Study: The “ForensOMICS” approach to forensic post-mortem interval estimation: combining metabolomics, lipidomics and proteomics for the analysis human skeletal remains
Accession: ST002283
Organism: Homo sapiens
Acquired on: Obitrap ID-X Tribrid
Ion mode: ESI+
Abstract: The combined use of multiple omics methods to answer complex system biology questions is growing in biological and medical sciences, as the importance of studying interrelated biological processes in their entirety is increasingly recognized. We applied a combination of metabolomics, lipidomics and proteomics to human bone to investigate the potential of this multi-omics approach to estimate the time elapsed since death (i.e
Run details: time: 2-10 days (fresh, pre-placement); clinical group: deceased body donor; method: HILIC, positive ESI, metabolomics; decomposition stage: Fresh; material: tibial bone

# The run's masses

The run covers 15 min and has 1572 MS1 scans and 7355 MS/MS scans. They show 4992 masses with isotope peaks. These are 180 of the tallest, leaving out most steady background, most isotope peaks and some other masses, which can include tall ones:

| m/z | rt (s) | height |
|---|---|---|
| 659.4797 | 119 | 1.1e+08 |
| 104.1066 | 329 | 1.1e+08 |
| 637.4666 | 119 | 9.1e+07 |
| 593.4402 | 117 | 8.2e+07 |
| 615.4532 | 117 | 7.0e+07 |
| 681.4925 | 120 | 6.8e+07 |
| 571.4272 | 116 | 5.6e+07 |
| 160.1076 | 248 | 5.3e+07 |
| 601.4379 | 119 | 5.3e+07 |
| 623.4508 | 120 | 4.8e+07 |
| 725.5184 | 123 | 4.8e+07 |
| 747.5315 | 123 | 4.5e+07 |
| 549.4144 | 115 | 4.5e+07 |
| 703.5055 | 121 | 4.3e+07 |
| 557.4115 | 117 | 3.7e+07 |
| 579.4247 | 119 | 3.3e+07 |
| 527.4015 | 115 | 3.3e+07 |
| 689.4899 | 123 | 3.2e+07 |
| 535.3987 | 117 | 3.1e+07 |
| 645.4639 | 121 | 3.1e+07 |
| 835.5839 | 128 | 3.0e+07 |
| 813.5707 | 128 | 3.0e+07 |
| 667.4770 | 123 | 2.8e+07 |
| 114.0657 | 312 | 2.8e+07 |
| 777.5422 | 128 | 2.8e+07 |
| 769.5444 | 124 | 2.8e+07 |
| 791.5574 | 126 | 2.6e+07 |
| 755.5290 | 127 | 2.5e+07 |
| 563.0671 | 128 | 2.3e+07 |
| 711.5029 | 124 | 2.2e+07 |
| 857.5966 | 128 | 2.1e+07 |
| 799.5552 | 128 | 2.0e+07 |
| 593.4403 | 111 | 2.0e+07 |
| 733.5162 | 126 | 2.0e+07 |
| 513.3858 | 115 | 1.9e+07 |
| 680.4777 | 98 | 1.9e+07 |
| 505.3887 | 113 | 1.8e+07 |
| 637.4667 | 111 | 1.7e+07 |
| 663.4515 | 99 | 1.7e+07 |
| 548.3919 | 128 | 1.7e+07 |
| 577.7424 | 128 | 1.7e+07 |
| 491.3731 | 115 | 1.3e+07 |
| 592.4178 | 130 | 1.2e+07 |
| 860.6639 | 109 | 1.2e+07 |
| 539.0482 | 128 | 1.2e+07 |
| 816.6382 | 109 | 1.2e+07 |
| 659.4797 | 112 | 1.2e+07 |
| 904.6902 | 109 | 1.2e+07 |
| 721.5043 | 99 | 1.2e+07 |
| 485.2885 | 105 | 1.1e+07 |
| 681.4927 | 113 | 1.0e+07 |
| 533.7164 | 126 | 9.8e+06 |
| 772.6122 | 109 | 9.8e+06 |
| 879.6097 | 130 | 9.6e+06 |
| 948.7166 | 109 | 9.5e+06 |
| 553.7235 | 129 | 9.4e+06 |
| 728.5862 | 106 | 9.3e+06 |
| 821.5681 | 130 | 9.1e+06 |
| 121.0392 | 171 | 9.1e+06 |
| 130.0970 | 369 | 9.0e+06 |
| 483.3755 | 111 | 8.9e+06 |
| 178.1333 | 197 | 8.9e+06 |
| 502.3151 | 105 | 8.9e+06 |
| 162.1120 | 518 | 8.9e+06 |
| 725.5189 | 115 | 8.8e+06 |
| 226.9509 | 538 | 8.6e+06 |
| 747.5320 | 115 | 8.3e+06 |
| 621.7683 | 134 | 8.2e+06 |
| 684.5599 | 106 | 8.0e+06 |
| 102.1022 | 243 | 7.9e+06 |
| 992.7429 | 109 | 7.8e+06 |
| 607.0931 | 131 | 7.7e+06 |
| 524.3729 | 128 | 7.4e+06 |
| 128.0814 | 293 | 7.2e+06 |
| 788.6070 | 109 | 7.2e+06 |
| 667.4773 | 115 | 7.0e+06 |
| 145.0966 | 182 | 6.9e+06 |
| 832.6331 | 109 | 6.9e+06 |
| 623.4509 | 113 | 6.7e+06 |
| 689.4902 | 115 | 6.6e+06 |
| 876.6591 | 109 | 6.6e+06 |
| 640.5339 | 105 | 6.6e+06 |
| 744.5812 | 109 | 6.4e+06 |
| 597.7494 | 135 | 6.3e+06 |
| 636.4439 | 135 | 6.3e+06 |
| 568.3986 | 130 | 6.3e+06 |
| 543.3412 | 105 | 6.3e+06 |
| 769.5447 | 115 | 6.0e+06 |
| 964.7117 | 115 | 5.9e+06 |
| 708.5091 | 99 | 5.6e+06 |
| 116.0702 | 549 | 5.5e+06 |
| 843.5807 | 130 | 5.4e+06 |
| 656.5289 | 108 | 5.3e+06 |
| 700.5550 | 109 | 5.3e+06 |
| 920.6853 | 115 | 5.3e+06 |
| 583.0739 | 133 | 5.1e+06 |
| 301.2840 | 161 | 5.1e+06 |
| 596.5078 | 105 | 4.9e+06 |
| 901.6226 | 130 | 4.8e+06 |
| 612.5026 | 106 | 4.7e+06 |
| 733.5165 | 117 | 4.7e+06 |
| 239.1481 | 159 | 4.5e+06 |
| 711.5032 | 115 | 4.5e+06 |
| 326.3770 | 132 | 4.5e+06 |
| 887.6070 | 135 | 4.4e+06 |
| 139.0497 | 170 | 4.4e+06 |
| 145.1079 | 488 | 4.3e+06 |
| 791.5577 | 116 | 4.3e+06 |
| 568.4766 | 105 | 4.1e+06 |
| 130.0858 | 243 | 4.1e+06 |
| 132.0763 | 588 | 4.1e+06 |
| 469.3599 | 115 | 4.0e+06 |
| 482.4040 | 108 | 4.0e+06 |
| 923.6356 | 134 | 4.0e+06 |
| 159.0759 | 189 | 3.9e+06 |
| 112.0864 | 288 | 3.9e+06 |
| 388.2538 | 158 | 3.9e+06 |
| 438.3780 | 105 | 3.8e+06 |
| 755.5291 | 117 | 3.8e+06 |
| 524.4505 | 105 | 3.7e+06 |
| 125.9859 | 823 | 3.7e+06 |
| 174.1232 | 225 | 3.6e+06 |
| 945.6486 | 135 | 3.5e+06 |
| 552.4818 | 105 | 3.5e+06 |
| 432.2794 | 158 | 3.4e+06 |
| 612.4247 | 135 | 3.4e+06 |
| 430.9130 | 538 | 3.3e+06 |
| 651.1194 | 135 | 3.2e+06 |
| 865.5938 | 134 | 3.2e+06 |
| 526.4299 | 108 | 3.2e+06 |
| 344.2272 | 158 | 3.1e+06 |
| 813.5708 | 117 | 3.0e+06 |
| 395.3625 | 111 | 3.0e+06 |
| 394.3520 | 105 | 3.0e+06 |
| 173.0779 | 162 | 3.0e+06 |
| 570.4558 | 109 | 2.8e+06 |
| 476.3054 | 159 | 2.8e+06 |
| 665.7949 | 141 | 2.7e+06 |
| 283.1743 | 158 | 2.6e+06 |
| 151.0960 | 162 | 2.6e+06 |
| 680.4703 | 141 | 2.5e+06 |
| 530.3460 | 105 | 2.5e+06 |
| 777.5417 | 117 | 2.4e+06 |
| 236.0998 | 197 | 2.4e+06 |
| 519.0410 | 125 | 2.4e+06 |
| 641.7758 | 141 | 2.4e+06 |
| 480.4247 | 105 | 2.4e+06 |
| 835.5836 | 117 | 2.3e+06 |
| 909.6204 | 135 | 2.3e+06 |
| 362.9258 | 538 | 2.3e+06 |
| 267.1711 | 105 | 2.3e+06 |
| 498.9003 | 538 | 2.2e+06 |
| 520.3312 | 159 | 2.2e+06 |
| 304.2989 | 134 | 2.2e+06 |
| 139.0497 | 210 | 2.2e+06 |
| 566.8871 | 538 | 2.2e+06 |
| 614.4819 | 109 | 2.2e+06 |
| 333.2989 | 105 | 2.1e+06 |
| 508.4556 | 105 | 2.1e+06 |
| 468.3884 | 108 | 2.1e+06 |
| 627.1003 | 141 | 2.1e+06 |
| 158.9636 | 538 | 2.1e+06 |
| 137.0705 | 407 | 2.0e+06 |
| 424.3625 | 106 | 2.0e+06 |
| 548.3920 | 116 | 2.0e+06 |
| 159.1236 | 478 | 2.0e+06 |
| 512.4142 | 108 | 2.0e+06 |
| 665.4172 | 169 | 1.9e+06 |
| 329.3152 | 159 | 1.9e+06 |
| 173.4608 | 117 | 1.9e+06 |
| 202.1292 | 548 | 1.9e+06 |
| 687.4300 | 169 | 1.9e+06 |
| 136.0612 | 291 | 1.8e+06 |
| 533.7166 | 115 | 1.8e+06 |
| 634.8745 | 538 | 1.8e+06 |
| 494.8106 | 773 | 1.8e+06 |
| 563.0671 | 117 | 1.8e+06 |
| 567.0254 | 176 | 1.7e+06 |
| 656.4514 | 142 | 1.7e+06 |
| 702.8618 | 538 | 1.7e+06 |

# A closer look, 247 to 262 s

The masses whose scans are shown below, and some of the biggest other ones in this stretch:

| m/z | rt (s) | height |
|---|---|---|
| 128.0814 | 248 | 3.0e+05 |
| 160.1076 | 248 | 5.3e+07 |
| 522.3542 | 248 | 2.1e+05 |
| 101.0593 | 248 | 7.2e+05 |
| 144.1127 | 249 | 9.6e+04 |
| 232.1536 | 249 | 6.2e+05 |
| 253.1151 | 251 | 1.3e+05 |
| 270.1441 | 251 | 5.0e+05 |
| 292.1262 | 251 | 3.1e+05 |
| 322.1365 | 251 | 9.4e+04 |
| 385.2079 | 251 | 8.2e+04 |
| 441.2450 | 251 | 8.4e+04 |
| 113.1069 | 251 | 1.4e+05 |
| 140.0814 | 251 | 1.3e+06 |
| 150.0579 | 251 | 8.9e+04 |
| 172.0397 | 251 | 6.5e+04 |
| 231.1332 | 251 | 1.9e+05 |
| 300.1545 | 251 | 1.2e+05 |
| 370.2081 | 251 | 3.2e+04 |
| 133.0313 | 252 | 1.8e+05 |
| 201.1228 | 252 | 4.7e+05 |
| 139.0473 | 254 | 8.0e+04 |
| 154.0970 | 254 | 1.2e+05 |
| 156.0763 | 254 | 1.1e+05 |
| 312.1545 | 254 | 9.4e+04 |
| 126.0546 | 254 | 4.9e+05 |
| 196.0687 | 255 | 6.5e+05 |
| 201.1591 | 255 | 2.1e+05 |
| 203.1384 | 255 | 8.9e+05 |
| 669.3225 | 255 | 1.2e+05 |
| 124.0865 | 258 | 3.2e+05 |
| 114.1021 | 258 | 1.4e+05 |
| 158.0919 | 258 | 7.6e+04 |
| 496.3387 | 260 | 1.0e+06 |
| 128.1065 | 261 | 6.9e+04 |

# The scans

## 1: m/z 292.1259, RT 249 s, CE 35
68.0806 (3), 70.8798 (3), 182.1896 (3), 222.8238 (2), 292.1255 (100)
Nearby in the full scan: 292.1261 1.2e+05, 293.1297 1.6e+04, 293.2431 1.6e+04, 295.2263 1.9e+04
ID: Ion formula C12H19N3NaO4+; adduct and structure open. Another ion of the same compound would help confirm this.

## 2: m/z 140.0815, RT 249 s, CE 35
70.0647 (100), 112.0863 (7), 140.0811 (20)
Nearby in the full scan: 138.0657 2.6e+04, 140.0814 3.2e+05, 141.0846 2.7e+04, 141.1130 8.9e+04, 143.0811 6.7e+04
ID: Likely formula C6H9N3O ([M+H]+, ion C6H10N3O+). (p = 0.71).
Annotated peaks:
  70.0647 C4H8N+ loss of C2H2N2O
  112.0863 C5H10N3+ loss of CO
  140.0811 C6H10N3O+ (precursor)

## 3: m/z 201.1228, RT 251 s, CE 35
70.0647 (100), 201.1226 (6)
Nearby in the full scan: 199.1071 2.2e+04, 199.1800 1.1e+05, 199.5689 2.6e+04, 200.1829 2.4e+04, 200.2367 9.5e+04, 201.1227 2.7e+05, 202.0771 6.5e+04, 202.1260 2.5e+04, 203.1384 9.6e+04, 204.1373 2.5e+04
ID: Best ion formula, uncertain: C9H17N2O3+. (p = 0.89).
Annotated peaks:
  70.0647 C4H8N+
  201.1226 C9H17N2O3+ (precursor)
Candidates for C9H16N2O3 [M+H]+, with the chance of each:
  ethyl 2-(pyrrolidine-2-carbonylamino)acetate, CCOC(=O)CNC(=O)C1CCCN1 (in silico): 0.10
  COC(=O)C(C)NC(=O)C1CCCN1 (in silico): 0.03
  none of these: 0.87

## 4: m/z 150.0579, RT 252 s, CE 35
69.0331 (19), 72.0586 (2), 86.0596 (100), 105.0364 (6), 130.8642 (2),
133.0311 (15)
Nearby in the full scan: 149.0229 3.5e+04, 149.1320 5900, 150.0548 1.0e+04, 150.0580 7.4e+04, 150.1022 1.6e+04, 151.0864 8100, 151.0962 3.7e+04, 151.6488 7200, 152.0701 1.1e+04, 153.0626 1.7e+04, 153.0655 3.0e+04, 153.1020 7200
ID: Likely formula C5H11NO2S ([M+H]+, ion C5H12NO2S+). (p = 0.96).
Annotated peaks:
  69.0331 C4H5O+
  86.0596 C4H8NO+ loss of CH4OS
  105.0364 C4H9OS+ loss of CH3NO
  133.0311 C5H9O2S+ loss of NH3
Candidates for C5H11NO2S [M+H]+, with the chance of each:
  4-methylsulfinylbutanamide, CS(=O)CCCC(N)=O: 0.11
  none of these: 0.89

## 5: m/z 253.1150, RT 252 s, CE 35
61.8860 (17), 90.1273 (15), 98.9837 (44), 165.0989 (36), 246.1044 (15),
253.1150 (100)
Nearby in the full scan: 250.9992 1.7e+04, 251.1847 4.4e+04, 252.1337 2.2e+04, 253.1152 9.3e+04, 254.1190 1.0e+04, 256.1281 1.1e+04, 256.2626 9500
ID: Ion formula C10H18N2NaO4+; adduct and structure open. (p = 0.93).
Annotated peaks:
  165.0989 C7H14N2NaO+ loss of C3H4O3
  253.1150 C10H18N2NaO4+ (precursor)

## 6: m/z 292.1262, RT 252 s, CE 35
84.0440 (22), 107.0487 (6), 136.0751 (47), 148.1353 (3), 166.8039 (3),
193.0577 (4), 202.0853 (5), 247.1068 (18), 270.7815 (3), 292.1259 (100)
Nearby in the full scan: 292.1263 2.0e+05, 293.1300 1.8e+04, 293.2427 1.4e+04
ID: Likely formula C12H19N3O4 ([M+Na]+, ion C12H19N3NaO4+). (p = 0.91). Likely class: Carboxylic acids and derivatives. Another ion of the same compound would help confirm this.
Annotated peaks:
  84.0440 C4H6NO+
  107.0487 C7H7O+
  136.0751 C8H10NO+
  193.0577 C7H10N2NaO3+ loss of C5H9NO
  202.0853 C12H12NO2+
  292.1259 C12H19N3NaO4+ (precursor)

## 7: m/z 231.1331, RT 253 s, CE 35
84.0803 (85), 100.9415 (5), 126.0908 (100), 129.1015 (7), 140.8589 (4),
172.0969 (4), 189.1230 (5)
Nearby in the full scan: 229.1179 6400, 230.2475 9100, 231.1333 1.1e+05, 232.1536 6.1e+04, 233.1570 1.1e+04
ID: [M+H]+ of C10H18N2O4, probably N,N'-Diacetyl-lysine, CC(=O)NCCCCC(NC(C)=O)C(=O)O. (p = 0.77). Likely class: Carboxylic acids and derivatives.
Annotated peaks:
  84.0803 C5H10N+
  126.0908 C7H12NO+
  129.1015 C6H13N2O+
  172.0969 C8H14NO3+ loss of C2H5NO
  189.1230 C8H17N2O3+ loss of C2H2O
Candidates for C10H18N2O4 [M+H]+, with the chance of each:
  N,N'-Diacetyl-lysine, CC(=O)NCCCCC(NC(C)=O)C(=O)O: 0.77
  none of these: 0.23

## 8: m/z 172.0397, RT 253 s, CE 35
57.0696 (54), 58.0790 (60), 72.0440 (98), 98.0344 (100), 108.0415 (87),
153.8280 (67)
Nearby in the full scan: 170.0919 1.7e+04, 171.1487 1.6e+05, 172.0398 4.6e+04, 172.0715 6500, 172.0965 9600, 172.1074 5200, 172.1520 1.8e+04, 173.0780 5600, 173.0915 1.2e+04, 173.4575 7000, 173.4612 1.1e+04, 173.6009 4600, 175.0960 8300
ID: Elutes with scan 4, and the two masses fit one molecule, C5H11NO2S, as [M+H]+ there and [M+Na]+ here. That would make the ion C5H11NNaO2S+.
Annotated peaks:
  57.0696 C4H9+
  72.0440 C3H6NO+ loss of C2H5NaOS
  108.0415 C4H7NNaO+ loss of CH4OS

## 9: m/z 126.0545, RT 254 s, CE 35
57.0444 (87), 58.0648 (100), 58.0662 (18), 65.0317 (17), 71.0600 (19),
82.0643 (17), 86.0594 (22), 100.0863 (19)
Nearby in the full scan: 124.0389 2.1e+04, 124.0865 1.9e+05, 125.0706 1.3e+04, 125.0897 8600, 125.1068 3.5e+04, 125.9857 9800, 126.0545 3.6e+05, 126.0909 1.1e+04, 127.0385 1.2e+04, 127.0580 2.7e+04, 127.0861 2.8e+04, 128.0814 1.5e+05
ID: Likely formula C6H7NO2 ([M+H]+, ion C6H8NO2+).

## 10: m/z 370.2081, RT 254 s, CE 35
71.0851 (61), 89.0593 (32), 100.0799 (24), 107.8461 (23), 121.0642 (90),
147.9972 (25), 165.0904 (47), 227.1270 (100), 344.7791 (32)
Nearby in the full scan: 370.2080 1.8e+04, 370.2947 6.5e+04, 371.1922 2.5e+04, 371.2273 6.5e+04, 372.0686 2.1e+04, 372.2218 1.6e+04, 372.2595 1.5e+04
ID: No formula scored well. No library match. The spectrum may be mixed.

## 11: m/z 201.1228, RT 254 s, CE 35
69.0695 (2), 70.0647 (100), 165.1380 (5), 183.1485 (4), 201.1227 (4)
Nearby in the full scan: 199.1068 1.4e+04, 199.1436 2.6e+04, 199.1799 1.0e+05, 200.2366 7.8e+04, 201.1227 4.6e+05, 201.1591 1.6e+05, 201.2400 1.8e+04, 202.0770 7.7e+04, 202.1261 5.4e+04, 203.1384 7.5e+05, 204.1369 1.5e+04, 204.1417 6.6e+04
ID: Ion formula C9H17N2O3+; adduct and structure open. (p = 1.00).
Annotated peaks:
  70.0647 C4H8N+
  201.1227 C9H17N2O3+ (precursor)

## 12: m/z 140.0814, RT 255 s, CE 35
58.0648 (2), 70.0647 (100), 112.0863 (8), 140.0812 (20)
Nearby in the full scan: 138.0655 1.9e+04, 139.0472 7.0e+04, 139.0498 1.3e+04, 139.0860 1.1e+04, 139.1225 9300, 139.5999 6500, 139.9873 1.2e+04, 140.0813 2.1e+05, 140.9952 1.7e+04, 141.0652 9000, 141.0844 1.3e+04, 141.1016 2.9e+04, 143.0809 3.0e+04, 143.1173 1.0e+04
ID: Likely formula C6H9N3O ([M+H]+, ion C6H10N3O+). (p = 0.71).
Annotated peaks:
  70.0647 C4H8N+ loss of C2H2N2O
  112.0863 C5H10N3+ loss of CO
  140.0812 C6H10N3O+ (precursor)

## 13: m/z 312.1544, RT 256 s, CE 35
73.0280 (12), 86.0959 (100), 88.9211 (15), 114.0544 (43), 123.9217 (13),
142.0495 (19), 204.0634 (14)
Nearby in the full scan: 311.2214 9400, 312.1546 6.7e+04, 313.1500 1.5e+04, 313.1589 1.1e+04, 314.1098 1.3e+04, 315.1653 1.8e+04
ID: Ion formula C14H22N3O5+; adduct and structure open. (p = 0.95).
Annotated peaks:
  73.0280 C3H5O2+
  86.0959 C5H12N+
  114.0544 C5H8NO2+
  142.0495 C6H8NO3+

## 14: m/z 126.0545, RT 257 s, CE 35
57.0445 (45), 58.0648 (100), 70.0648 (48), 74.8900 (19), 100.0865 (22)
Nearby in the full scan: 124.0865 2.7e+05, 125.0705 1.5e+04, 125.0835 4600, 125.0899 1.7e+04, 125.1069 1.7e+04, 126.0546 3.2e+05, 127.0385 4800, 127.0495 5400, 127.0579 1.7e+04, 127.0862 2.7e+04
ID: Likely formula C6H7NO2 ([M+H]+, ion C6H8NO2+). (p = 0.73).
Annotated peaks:
  70.0648 C4H8N+ loss of C2O2

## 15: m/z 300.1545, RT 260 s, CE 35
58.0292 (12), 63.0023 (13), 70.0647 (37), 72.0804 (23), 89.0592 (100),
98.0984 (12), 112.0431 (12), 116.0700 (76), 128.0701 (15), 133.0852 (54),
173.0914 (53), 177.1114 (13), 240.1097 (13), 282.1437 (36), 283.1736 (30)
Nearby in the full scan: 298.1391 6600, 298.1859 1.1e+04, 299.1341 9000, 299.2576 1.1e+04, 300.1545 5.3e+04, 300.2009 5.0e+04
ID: Likely formula C13H21N3O5 ([M+H]+, ion C13H22N3O5+). (p = 0.95).
Annotated peaks:
  58.0292 C2H4NO+
  70.0647 C4H8N+
  72.0804 C4H10N+
  89.0592 C4H9O2+
  116.0700 C5H10NO2+
  128.0701 C6H10NO2+
  133.0852 C6H13O3+
  173.0914 C7H13N2O3+
  177.1114 C8H17O4+
  240.1097 C11H16N2O4+•
  282.1437 C13H20N3O4+ loss of H2O
Candidates for C13H21N3O5 [M+H]+, with the chance of each:
  CC(C)C(NC=O)C(=O)NCC(=O)N1CCCC1C(=O)O (in silico): 0.17
  none of these: 0.83

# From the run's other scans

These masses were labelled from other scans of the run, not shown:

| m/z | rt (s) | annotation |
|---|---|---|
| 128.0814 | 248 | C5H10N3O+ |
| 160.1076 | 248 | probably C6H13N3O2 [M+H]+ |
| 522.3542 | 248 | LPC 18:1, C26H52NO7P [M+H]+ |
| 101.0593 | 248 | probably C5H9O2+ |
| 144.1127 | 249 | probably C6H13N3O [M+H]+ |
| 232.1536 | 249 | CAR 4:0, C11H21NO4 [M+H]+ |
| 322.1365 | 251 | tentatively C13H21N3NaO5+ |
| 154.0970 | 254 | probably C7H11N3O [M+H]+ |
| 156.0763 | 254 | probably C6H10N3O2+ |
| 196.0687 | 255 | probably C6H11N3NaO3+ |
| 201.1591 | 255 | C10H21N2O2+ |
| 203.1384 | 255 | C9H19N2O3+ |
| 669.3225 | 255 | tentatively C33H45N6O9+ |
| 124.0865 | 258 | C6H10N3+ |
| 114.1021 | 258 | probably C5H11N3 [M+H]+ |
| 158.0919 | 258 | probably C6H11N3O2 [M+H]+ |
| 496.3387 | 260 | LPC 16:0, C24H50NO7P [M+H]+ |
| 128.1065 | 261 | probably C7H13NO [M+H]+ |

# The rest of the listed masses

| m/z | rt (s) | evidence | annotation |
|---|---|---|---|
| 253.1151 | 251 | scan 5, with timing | probably [M+Na]+ of the molecule that gives 231.1332 (likely N,N'-Diacetyl-lysine) |
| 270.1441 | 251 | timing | probably [M+H]+ of the molecule that gives 292.1262 (C12H19N3O4) |
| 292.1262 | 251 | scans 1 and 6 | probably C12H19N3O4 [M+Na]+ |
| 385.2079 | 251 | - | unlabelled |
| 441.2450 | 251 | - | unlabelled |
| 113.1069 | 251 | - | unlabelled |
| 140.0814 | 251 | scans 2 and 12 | probably C6H9N3O [M+H]+ |
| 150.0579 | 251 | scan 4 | probably C5H11NO2S [M+H]+ |
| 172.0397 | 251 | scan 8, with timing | probably [M+Na]+ of the molecule that gives 150.0579 (C5H11NO2S) |
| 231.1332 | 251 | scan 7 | likely N,N'-Diacetyl-lysine, C10H18N2O4 [M+H]+ |
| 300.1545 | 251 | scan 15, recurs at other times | probably C13H21N3O5 [M+H]+ (perhaps background, or a peak's tail) |
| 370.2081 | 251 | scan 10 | unlabelled |
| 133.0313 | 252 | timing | probably [M+H-NH3]+ of the molecule that gives 150.0579 (C5H11NO2S) |
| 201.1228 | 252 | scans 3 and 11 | tentatively C9H17N2O3+ |
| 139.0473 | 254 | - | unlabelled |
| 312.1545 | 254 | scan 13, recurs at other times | C14H22N3O5+ (perhaps background, or a peak's tail) |
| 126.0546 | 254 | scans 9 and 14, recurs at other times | probably C6H7NO2 [M+H]+ (perhaps background, or a peak's tail) |

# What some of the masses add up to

- At 251 s, 2 masses probably come from one molecule, C12H19N3O4: 292.1262 [M+Na]+ and 270.1441 [M+H]+.
- At 251 s, 2 masses probably come from one molecule, likely N,N'-Diacetyl-lysine (C10H18N2O4): 231.1332 [M+H]+ and 253.1151 [M+Na]+.
- At 251 s, 3 masses probably come from one molecule, C5H11NO2S: 150.0579 [M+H]+, 172.0397 [M+Na]+ and 133.0313 [M+H-NH3]+.